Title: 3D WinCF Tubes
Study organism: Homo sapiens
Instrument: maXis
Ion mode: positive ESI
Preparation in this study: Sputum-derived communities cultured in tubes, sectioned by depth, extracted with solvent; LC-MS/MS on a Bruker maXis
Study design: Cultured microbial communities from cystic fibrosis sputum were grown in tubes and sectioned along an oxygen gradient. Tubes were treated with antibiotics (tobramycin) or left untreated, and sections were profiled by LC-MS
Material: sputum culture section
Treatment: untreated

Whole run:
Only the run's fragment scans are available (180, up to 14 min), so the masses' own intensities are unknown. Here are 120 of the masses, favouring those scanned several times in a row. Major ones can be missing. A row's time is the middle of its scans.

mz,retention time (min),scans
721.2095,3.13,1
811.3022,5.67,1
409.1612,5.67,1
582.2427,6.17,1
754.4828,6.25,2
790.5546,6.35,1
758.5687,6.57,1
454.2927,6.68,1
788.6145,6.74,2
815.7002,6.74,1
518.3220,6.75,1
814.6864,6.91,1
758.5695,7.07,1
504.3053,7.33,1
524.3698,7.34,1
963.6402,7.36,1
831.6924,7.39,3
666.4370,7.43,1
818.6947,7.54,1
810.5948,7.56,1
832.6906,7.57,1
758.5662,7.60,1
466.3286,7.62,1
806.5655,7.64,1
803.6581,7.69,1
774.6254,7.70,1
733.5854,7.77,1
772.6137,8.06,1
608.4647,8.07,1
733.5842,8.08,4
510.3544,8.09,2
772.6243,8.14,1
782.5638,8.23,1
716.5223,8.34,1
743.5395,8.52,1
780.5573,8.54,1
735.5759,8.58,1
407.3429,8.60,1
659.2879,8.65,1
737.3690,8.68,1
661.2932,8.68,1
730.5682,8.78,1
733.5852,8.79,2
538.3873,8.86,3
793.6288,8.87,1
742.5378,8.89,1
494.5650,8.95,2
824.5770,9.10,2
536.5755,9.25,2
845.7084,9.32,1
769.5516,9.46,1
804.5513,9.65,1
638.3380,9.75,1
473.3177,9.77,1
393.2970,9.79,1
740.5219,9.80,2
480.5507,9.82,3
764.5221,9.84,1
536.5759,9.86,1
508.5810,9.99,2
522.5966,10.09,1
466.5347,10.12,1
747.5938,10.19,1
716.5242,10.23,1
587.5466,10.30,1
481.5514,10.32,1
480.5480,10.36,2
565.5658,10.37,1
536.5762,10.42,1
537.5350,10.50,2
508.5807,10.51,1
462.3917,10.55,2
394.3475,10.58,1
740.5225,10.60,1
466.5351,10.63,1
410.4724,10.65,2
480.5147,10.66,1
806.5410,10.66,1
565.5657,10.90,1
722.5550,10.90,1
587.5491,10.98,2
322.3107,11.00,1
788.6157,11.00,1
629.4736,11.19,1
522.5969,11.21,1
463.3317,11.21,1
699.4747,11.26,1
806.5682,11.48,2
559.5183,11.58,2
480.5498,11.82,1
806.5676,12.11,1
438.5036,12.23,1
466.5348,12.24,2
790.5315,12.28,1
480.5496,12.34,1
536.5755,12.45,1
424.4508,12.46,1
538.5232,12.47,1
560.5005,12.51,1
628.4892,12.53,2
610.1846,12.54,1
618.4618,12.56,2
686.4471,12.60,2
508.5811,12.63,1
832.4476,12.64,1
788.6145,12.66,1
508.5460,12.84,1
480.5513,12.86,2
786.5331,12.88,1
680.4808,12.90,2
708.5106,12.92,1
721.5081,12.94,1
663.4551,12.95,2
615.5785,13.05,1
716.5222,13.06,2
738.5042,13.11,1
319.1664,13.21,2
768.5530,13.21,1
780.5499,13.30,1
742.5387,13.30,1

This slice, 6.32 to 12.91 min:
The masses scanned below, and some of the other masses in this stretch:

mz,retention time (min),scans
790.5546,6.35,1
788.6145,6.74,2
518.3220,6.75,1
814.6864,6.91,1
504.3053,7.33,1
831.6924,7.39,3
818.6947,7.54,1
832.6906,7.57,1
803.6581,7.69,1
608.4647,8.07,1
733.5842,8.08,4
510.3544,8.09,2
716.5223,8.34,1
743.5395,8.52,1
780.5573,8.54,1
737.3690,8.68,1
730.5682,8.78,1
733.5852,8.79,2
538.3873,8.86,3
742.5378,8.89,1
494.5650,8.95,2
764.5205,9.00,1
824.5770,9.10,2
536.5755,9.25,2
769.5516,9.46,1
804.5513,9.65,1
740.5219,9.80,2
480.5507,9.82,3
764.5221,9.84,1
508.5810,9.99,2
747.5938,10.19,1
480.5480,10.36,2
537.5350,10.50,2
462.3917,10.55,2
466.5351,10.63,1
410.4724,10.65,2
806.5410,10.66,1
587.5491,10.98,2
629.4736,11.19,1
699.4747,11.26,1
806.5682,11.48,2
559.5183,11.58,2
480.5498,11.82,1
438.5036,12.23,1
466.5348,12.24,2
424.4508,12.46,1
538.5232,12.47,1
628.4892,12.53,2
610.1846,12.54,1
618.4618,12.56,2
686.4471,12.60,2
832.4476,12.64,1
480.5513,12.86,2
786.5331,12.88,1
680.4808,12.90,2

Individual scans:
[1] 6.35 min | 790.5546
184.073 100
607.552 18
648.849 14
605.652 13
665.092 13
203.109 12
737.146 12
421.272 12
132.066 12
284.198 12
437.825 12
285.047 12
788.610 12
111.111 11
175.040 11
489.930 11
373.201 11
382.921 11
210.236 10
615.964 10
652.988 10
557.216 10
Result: Ion formula probably C42H81NO10P+. This scan alone may not settle the call.
Annotated peaks: 373.201 = C22H29O5+ | 132.066 = C5H10NO3+

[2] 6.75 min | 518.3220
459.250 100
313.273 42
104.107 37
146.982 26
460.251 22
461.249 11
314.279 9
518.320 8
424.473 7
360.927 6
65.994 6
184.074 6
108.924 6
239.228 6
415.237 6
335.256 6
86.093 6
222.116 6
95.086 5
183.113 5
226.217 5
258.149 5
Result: [M+Na]+ of LPC 16:0, C24H50NO7P.
Annotated peaks: 518.320 = C24H50NNaO7P+ (precursor) | 459.250 = C21H41NaO7P+ (C3H9N lost) | 313.273 = C19H37O3+ | 258.149 = C16H20NO2+ | 226.217 = C14H28NO+ | 146.982 = C2H5NaO4P+ | 104.107 = C5H14NO+ | 95.086 = C7H11+ | 65.994 = CHNNaO+

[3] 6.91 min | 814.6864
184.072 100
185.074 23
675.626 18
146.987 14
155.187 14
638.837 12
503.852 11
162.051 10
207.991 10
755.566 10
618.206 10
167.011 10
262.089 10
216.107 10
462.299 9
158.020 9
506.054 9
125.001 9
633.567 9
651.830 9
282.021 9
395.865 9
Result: Ion formula probably C47H94N2O6P+. The selected precursor is its M+1 isotope peak.

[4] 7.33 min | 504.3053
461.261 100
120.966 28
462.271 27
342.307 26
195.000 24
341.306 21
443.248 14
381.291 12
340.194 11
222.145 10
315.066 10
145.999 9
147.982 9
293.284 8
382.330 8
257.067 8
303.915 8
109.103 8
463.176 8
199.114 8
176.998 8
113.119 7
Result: Composition C23H48NNaO7P+; not identified further. Class: Glycerophospholipids.
Annotated peaks: 461.261 = C21H43NaO7P+ (C2H5N lost) | 443.248 = C21H41NaO6P+ (C2H7NO lost) | 382.330 = C21H45NNaO3+ (C2H3O4P lost) | 341.306 = C21H41O3+ (C2H7NNaO4P lost) | 293.284 = C20H37O+ | 222.145 = C11H21NNaO2+ | 145.999 = C4H5NO3P+

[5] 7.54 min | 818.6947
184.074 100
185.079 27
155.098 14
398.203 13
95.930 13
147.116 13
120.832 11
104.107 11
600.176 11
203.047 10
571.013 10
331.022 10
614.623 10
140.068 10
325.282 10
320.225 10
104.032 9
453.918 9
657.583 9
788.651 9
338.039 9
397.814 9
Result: ether phosphatidylcholine; PC O-39:0; C47H96NO7P; [M+H]+.
Annotated peaks: 788.651 = C45H91NO7P+ (C2H6 lost) | 147.116 = C11H15+ | 104.107 = C5H14NO+

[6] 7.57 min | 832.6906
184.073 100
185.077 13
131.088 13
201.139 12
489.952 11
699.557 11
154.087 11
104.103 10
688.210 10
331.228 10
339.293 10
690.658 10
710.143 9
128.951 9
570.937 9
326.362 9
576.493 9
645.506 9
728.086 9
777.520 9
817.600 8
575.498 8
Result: Ion formula probably C47H96N2O7P+.

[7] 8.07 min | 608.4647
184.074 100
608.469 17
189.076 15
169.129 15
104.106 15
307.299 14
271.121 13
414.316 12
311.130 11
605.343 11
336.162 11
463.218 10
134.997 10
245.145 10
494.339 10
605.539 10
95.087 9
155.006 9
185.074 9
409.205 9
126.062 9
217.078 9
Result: Level 3: LPC 24:0 | C32H66NO7P | [M+H]+. The spectrum gives chain length, not branching or attachment site.
Annotated peaks: 608.469 = C32H67NO7P+ (precursor) | 307.299 = C21H39O+ | 104.106 = C5H14NO+

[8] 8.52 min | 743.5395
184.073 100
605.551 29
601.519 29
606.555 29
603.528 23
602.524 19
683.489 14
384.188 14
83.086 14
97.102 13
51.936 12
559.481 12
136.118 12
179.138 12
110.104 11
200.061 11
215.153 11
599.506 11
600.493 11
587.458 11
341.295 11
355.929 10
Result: Ion formula probably C41H77NO8P+. The selected precursor is its M+1 isotope peak.

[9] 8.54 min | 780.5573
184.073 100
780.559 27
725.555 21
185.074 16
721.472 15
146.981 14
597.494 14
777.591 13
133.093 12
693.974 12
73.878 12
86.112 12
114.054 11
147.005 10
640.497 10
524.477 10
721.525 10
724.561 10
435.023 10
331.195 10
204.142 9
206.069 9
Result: Ion formula probably C44H79NO8P+. Class: Glycerophospholipids.
Annotated peaks: 780.559 = C44H79NO8P+ (precursor) | 724.561 = C42H79NO6P+ (C2O2 lost) | 721.472 = C41H70O8P+ (C3H9N lost) | 147.005 = CH8O6P+ | 114.054 = C5H8NO2+

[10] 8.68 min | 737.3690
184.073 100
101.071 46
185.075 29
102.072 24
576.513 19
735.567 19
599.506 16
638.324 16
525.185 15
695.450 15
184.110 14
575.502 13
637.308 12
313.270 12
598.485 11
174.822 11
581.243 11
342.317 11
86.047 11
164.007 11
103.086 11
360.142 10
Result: By mass alone: 103.086 C4H11N2O+, 101.071 C4H9N2O+.

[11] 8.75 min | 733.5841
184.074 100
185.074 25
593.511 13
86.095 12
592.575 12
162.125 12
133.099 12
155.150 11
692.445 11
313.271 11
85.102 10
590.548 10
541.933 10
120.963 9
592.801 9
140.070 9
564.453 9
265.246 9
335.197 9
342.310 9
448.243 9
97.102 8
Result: Probably PC O-32:2, C40H78NO7P, as [M+NH4]+.
Annotated peaks: 590.548 = C38H72NO3+ | 313.271 = C19H37O3+ | 140.070 = C7H10NO2+ | 97.102 = C7H13+ | 85.102 = C6H13+

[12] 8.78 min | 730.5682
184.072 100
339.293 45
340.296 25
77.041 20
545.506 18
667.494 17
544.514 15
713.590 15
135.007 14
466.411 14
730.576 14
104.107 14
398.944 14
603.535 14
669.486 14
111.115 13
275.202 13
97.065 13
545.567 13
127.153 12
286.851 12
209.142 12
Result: Ion formula probably C41H81NO7P+. This scan alone may not settle the call.
Annotated peaks: 730.576 = C41H81NO7P+ (precursor) | 603.535 = C39H71O4+ | 545.567 = C38H73O+ (C3H8NO6P lost) | 111.115 = C8H15+ | 104.107 = C5H14NO+ | 97.065 = C6H9O+

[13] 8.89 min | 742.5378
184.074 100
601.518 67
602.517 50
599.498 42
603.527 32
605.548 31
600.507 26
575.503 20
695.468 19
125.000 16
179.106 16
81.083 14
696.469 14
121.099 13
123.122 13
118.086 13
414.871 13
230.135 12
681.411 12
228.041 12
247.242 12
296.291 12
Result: Ion formula probably C41H77NO8P+. Class: Glycerophospholipids.
Annotated peaks: 605.548 = C39H73O4+ (C2H4NO4P lost) | 601.518 = C39H69O4+ (C2H8NO4P lost) | 600.507 = C35H71NO4P+ (C6H6O4 lost) | 575.503 = C37H67O4+ (C4H10NO4P lost) | 247.242 = C18H31+ | 228.041 = C9H11NO4P+ | 179.106 = C11H15O2+ | 125.000 = C2H6O4P+ | 118.086 = C5H12NO2+

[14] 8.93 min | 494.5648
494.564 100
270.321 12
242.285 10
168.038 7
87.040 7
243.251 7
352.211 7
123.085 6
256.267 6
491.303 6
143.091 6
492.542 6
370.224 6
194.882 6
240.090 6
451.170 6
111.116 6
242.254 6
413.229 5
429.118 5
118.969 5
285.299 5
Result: Ion formula probably C34H72N+.

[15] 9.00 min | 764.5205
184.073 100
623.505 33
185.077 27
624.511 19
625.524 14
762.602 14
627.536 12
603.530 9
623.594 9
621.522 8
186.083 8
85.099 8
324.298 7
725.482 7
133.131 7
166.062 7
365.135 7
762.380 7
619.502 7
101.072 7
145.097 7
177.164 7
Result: Ion formula probably C43H75NO8P+. Class: Glycerophospholipids.
Annotated peaks: 627.536 = C41H71O4+ (C2H4NO4P lost) | 624.511 = C37H71NO4P+ (C6H4O4 lost) | 623.505 = C41H67O4+ (C2H8NO4P lost) | 621.522 = C42H69O3+ (CH6NO5P lost) | 177.164 = C13H21+ | 166.062 = C5H13NO3P+

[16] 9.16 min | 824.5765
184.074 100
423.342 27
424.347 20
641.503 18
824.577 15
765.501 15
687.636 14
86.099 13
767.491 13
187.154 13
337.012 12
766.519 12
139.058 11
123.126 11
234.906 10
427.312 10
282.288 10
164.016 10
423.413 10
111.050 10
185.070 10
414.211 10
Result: Tentatively the lipid PC 38:5;O (C46H82NO9P, [M+H]+).
Annotated peaks: 824.577 = C46H83NO9P+ (precursor) | 765.501 = C43H74O9P+ (C3H9N lost) | 641.503 = C41H70O3P+ (C5H13NO6 lost) | 423.342 = C26H47O4+

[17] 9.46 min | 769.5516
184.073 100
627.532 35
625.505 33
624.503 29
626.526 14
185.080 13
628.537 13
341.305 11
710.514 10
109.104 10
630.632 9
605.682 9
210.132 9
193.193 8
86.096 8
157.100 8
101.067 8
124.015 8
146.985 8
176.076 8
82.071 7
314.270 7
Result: Ion formula probably C42H78N2O8P+.
Annotated peaks: 710.514 = C40H73NO7P+ (C2H5NO lost) | 626.526 = C37H73NO4P+ (C5H5NO4 lost) | 314.270 = C18H36NO3+ | 210.132 = C8H20NO5+ | 193.193 = C14H25+ | 185.080 = C9H13O4+ | 157.100 = C12H13+ | 124.015 = C2H7NO3P+ | 86.096 = C5H12N+

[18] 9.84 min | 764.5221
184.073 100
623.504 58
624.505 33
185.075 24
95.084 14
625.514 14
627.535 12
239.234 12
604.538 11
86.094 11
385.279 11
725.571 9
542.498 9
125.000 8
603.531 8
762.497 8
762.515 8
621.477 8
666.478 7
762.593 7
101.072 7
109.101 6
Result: Composition C43H75NO8P+; not identified further. Class: Glycerophospholipids.
Annotated peaks: 666.478 = C38H69NO6P+ (C5H6O2 lost) | 627.535 = C41H71O4+ (C2H4NO4P lost) | 625.514 = C41H69O4+ (C2H6NO4P lost) | 624.505 = C37H71NO4P+ (C6H4O4 lost) | 623.504 = C41H67O4+ (C2H8NO4P lost) | 604.538 = C42H70NO+ (CH5O7P lost) | 603.531 = C39H71O4+ (C4H4NO4P lost) | 239.234 = C16H31O+ | 125.000 = C2H6O4P+ | 109.101 = C8H13+

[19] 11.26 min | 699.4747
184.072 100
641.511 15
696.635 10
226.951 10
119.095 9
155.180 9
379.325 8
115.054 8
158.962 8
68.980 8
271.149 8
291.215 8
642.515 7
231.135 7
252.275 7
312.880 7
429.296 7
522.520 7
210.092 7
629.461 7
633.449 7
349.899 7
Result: By mass alone: 155.180 C11H23+, 115.054 C9H7+.

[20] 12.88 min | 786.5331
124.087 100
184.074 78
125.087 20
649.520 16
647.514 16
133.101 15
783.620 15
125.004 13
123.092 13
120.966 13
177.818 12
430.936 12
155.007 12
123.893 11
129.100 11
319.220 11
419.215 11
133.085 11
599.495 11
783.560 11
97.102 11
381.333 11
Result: By mass alone: 133.101 C10H13+, 123.092 C7H11N2+, 97.102 C7H13+.

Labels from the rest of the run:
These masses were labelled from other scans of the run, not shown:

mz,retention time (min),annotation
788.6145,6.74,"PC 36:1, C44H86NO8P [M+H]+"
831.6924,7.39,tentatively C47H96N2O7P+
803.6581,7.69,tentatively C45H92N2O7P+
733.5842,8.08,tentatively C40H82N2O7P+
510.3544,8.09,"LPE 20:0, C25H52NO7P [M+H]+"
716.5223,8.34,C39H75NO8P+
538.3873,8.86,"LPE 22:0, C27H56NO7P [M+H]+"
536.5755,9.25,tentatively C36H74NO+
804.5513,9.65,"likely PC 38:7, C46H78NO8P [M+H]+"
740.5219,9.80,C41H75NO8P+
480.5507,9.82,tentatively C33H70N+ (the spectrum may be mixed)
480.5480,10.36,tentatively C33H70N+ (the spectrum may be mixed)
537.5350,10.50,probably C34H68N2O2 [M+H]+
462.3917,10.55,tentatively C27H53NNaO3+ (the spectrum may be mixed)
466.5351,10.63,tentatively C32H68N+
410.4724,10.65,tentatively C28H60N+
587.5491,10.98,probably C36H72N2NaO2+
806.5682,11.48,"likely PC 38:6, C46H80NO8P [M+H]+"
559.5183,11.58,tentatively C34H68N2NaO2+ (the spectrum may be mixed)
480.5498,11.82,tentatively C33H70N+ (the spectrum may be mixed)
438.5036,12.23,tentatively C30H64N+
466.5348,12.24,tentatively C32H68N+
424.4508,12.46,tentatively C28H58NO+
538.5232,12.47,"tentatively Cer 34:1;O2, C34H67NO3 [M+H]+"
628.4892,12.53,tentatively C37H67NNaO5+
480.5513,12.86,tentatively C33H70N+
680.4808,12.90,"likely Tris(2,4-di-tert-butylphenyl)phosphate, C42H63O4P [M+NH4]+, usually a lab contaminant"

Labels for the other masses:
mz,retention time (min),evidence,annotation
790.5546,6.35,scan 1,tentatively C42H81NO10P+
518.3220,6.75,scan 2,"LPC 16:0, C24H50NO7P [M+Na]+"
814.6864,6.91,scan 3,perhaps an isotope peak of C47H94N2O6P+
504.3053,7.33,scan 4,C23H48NNaO7P+
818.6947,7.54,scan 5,"PC O-39:0, C47H96NO7P [M+H]+"
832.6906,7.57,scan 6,perhaps an isotope peak of C47H96N2O7P+
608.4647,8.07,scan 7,"LPC 24:0, C32H66NO7P [M+H]+"
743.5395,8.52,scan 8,perhaps an isotope peak of C41H77NO8P+
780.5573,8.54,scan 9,tentatively C44H79NO8P+
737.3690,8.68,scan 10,unlabelled
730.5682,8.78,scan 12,tentatively C41H81NO7P+
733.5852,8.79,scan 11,"likely PC O-32:2, C40H78NO7P [M+NH4]+"
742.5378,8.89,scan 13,tentatively C41H77NO8P+
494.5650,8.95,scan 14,tentatively C34H72N+
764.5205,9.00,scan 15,tentatively C43H75NO8P+
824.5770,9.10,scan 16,"tentatively PC 38:5;O, C46H82NO9P [M+H]+"
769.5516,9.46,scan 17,tentatively C42H78N2O8P+
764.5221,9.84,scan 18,C43H75NO8P+
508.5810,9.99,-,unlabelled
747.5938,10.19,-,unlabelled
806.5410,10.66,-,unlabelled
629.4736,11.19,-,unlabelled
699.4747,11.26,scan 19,unlabelled
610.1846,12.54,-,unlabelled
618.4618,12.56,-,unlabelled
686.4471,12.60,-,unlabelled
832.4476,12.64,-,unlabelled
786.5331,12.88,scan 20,unlabelled